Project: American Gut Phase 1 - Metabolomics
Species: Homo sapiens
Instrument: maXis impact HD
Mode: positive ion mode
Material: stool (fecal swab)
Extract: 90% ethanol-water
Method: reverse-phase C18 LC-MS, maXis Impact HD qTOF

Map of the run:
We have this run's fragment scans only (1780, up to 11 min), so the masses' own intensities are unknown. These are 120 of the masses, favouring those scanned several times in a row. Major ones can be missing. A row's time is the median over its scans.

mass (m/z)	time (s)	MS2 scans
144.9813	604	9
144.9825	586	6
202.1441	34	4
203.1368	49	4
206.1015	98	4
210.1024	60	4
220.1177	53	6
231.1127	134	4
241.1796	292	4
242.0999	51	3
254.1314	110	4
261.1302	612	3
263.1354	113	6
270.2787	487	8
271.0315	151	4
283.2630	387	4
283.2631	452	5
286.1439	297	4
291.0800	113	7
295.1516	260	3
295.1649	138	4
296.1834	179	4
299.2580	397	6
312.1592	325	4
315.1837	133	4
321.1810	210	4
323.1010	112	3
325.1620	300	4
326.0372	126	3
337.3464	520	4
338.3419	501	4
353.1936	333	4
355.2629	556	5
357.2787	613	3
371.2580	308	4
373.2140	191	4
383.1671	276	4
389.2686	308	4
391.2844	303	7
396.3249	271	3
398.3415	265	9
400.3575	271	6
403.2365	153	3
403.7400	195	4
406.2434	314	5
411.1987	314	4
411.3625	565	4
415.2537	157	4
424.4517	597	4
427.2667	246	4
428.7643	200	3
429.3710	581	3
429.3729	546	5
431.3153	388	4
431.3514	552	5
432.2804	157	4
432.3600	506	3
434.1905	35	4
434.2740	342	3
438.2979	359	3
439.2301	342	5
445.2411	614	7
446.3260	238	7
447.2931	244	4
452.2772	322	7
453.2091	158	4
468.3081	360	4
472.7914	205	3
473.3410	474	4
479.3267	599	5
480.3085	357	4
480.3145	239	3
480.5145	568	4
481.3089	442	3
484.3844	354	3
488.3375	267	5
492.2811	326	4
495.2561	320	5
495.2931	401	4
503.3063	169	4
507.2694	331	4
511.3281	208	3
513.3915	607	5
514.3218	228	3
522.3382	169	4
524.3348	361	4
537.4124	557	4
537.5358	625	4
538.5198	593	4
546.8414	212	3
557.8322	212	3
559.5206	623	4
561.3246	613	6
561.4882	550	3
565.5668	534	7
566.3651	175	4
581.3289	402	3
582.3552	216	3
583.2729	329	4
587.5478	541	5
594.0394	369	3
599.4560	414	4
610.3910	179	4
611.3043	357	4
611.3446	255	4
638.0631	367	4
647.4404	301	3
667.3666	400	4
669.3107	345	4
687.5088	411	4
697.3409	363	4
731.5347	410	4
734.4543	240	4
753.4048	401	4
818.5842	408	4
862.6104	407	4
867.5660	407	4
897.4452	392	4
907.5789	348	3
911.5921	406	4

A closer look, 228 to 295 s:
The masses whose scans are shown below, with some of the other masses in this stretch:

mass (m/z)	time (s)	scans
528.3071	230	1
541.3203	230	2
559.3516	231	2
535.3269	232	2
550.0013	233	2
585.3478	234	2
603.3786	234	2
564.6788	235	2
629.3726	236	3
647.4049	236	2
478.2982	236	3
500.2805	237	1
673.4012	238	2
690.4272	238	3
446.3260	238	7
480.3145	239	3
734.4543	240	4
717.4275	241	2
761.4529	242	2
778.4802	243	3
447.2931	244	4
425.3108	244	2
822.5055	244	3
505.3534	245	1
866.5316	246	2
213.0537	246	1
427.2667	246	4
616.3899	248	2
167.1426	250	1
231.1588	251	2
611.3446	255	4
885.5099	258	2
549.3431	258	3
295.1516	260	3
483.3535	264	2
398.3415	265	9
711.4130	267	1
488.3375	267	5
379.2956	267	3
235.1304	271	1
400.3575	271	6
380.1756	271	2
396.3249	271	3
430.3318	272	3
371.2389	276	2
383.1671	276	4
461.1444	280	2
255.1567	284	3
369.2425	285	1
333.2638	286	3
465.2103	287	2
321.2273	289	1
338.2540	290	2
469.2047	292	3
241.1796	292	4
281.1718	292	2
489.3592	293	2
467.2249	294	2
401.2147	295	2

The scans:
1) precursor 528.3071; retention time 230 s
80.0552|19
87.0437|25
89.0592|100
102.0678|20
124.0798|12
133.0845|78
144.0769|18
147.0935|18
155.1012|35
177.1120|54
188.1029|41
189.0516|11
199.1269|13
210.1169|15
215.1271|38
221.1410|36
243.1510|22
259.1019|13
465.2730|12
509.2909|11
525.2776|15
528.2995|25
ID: Ion formula probably C27H47NO7P+. The call may need more than this one scan.
Peak formulas, by exact mass:
215.1271 C11H19O4+
189.0516 C4H14O6P+
87.0437 C4H7O2+

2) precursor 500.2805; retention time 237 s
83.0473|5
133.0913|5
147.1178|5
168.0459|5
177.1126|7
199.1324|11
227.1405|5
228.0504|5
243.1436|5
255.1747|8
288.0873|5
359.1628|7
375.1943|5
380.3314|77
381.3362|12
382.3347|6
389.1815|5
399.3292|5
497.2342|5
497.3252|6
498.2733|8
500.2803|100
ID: Ion formula probably C27H43NNaO4S+. This ion alone may not settle the call.

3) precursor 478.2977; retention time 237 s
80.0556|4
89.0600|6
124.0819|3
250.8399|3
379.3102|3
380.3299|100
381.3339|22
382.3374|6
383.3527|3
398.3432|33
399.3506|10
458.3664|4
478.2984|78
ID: Ion formula probably C27H44NO4S+.
Peak formulas, by exact mass:
478.2984 C27H44NO4S+ precursor
380.3299 C27H42N+ (H2O4S lost)

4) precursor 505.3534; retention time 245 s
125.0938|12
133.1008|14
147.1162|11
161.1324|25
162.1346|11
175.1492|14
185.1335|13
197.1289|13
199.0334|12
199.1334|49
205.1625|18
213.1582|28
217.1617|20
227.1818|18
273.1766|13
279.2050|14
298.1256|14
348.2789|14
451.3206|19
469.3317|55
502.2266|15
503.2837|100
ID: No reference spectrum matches. No confident formula. Losses from the precursor: 2 H2O to 469.3317, 3 H2O to 451.3206. Low-mass fragments fit 161.1324 C12H17+, 147.1162 C11H15+, 133.1008 C10H13+.

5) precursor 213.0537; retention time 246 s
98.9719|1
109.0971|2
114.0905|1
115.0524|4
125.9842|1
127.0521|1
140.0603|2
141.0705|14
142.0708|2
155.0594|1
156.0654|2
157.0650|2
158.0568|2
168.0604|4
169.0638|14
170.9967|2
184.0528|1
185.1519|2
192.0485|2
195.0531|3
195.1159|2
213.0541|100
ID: Ion formula C13H9O3+; adduct and structure open. This scan alone may not settle the call.

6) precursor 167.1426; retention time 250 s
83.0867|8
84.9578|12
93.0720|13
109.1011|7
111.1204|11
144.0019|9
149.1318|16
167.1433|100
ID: Ion formula probably C11H19O+.

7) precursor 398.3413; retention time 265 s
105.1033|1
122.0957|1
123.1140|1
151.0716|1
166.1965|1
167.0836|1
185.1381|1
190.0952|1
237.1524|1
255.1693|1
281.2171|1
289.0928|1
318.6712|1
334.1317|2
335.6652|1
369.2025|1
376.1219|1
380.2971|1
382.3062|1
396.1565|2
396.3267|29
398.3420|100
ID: Ion formula probably C27H44NO+.

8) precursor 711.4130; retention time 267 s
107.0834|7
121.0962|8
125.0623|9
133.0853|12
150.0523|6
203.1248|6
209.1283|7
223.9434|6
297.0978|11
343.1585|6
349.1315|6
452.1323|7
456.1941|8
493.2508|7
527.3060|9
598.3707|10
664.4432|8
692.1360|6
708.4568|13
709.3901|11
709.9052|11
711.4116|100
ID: Ion formula probably C32H64NaO15+. This ion alone may not settle the call.

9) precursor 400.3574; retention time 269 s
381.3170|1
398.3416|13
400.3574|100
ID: Ion formula C27H46NO+; adduct and structure open. This scan alone may not settle the call.

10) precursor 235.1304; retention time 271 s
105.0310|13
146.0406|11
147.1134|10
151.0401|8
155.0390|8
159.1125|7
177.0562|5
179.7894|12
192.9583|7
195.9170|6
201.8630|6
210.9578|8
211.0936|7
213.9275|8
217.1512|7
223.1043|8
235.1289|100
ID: Ion formula C12H20NaO3+; adduct and structure open. This ion alone may not settle the call.

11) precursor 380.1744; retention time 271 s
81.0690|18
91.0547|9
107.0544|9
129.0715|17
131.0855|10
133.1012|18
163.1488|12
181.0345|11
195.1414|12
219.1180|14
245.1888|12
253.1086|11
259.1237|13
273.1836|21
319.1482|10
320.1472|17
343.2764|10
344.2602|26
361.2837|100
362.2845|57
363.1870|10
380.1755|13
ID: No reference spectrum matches. No confident formula. Low-mass fragments fit 133.1012 C10H13+, 131.0855 C10H11+.

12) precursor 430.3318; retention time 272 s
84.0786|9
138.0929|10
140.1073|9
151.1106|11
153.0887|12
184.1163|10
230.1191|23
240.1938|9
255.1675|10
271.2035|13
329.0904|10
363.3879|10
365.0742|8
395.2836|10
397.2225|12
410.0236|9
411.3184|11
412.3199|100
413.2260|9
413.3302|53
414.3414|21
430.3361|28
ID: Ion formula probably C27H44NO3+.

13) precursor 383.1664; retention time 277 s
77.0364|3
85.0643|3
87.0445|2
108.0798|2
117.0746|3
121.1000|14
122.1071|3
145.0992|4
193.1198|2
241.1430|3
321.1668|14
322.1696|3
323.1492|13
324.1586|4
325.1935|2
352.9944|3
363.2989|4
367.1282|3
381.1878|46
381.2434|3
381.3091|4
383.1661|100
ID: Ion formula probably C17H28NaO8+. This scan alone may not settle the call.

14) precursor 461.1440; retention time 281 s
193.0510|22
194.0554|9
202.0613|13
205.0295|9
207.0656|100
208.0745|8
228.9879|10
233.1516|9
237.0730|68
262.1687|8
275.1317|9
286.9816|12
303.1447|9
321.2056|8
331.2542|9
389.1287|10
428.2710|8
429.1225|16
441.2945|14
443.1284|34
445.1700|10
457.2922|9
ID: Ion formula probably C23H25O10+. This scan alone may not settle the call.

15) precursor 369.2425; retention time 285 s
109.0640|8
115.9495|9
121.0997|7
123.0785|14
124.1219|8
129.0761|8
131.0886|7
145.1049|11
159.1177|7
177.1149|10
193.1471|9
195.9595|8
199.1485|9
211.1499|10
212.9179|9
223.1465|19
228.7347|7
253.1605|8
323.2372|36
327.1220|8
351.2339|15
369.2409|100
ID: Ion formula probably C24H33O3+.

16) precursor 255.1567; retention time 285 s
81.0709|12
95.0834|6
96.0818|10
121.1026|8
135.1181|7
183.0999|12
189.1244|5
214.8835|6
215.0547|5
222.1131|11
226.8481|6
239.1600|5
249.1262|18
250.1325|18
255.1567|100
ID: Ion formula C12H24NaO4+; adduct and structure open. This scan alone may not settle the call.

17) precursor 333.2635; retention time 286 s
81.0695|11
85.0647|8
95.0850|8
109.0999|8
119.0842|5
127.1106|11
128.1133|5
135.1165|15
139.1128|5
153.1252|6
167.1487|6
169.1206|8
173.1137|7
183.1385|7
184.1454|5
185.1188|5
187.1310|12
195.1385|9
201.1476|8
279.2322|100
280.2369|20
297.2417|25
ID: C18H37O5+; most likely C18H36O5 as [M+H]+. No structure assigned.

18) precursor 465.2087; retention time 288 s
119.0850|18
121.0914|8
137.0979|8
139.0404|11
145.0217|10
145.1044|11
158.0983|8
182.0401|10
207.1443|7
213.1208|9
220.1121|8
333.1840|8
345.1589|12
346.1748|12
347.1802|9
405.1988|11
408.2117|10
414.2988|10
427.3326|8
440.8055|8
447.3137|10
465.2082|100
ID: Ion formula probably C22H34NaO9+. This scan alone may not settle the call.

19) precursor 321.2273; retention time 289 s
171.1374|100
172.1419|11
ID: Likely 2-[2-[2-(2-hydroxyethoxy)ethoxy]ethoxy]ethyl octanoate, CCCCCCCC(=O)OCCOCCOCCOCCO (C16H32O6, [M+H]+). This scan alone may not settle the call.
Peak formulas, by exact mass:
171.1374 C10H19O2+ (C6H14O4 lost)
Structure candidates for C16H32O6 [M+H]+, most likely first:
2-[2-[2-(2-hydroxyethoxy)ethoxy]ethoxy]ethyl octanoate, CCCCCCCC(=O)OCCOCCOCCOCCO (74%)
other (26%)

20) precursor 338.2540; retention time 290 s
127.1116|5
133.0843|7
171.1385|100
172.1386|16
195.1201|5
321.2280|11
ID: Appears at about the same time as scan 19, and together they fit one molecule, C16H32O6, as [M+H]+ there and [M+NH4]+ here. So this ion is probably C16H36NO6+.

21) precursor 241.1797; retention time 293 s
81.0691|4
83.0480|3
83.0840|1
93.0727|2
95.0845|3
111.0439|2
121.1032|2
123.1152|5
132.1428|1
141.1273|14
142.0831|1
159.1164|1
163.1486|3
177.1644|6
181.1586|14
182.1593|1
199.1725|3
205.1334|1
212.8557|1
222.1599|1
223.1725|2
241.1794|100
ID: Ion formula C14H25O3+; adduct and structure open. This scan alone may not settle the call.
Peak formulas, by exact mass:
241.1794 C14H25O3+ precursor
181.1586 C12H21O+ (C2H4O2 lost)
159.1164 C12H15+
141.1273 C9H17O+ (C5H8O2 lost)
111.0439 C6H7O2+ (C8H18O lost)
95.0845 C7H11+ (C7H14O3 lost)
83.0480 C5H7O+ (C9H18O2 lost)
81.0691 C6H9+ (C8H16O3 lost)

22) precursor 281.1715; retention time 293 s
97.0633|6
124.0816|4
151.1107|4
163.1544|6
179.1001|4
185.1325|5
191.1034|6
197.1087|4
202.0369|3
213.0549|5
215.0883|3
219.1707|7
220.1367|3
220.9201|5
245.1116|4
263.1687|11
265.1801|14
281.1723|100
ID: Ion formula probably C14H26NaO4+. This scan alone may not settle the call.

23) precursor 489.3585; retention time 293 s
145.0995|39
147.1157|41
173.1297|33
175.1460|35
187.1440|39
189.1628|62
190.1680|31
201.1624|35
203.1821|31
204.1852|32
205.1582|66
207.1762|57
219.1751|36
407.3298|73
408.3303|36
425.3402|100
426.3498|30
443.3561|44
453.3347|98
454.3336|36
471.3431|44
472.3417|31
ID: Ion formula probably C30H49O5+. This ion alone may not settle the call.

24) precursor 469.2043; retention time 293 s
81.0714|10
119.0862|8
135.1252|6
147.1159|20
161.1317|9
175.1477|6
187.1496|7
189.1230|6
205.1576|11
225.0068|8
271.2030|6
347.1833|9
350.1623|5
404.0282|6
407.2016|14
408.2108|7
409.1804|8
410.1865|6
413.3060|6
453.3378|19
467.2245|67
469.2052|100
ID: Ion formula probably C21H34NaO10+. This scan alone may not settle the call.

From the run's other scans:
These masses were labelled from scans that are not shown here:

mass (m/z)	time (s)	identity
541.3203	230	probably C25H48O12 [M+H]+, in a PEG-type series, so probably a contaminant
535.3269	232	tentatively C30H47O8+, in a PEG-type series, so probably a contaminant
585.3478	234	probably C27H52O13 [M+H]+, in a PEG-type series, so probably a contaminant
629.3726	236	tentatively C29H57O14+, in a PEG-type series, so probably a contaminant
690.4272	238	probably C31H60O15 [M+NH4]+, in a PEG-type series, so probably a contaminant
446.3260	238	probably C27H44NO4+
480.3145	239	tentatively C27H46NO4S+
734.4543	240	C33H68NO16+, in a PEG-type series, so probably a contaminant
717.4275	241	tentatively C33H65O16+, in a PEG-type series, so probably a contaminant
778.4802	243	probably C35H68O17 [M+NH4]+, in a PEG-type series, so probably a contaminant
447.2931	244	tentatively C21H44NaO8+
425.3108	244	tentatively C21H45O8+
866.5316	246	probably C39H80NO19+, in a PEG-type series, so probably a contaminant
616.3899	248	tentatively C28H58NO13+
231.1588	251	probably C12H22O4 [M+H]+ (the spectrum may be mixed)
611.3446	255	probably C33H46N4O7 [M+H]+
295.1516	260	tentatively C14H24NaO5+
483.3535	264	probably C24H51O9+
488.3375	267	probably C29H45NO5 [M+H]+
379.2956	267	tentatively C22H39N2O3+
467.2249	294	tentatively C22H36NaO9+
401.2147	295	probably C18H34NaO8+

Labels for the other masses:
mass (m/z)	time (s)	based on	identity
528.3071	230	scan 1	tentatively C27H47NO7P+
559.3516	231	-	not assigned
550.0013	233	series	probably an ethoxylated polymer, one of a series with steps of C2H4O
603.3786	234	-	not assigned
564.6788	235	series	probably an ethoxylated polymer, one of a series with steps of C2H4O
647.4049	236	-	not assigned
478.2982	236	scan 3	tentatively C27H44NO4S+
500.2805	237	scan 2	tentatively C27H43NNaO4S+
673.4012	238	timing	probably [M+H]+ of the molecule that gives 690.4272 (C31H60O15), in a PEG-type series, so probably a contaminant
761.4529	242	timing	probably [M+H]+ of the molecule that gives 778.4802 (C35H68O17), in a PEG-type series, so probably a contaminant
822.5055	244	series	probably an ethoxylated polymer, one of a series with steps of C2H4O
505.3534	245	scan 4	not assigned
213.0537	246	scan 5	probably C13H9O3+
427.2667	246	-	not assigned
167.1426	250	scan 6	tentatively C11H19O+
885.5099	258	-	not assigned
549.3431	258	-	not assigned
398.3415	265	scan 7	tentatively C27H44NO+
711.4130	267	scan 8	tentatively C32H64NaO15+
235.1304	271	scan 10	probably C12H20NaO3+
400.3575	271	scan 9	probably C27H46NO+
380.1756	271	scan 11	not assigned
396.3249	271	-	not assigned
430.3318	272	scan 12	tentatively C27H44NO3+
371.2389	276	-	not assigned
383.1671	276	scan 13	tentatively C17H28NaO8+
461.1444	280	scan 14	tentatively C23H25O10+
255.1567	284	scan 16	probably C12H24NaO4+
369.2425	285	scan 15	tentatively C24H33O3+
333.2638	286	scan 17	probably C18H36O5 [M+H]+
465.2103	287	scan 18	tentatively C22H34NaO9+
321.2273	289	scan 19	likely 2-[2-[2-(2-hydroxyethoxy)ethoxy]ethoxy]ethyl octanoate, C16H32O6 [M+H]+, usually a lab contaminant
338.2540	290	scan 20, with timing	probably [M+NH4]+ of the molecule that gives 321.2273 (C16H32O6), usually a lab contaminant
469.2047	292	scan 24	tentatively C21H34NaO10+
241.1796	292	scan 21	probably C14H25O3+
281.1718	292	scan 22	tentatively C14H26NaO4+
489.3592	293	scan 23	tentatively C30H49O5+

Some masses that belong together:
- At 238 s, 2 masses probably come from one molecule, C31H60O15, in a PEG-type series, so probably a contaminant: 690.4272 [M+NH4]+ and 673.4012 [M+H]+.
- At 243 s, 2 masses probably come from one molecule, C35H68O17, in a PEG-type series, so probably a contaminant: 778.4802 [M+NH4]+ and 761.4529 [M+H]+.
- At 289 s, 2 masses probably come from one molecule, likely 2-[2-[2-(2-hydroxyethoxy)ethoxy]ethoxy]ethyl octanoate (C16H32O6), usually a lab contaminant: 321.2273 [M+H]+ and 338.2540 [M+NH4]+.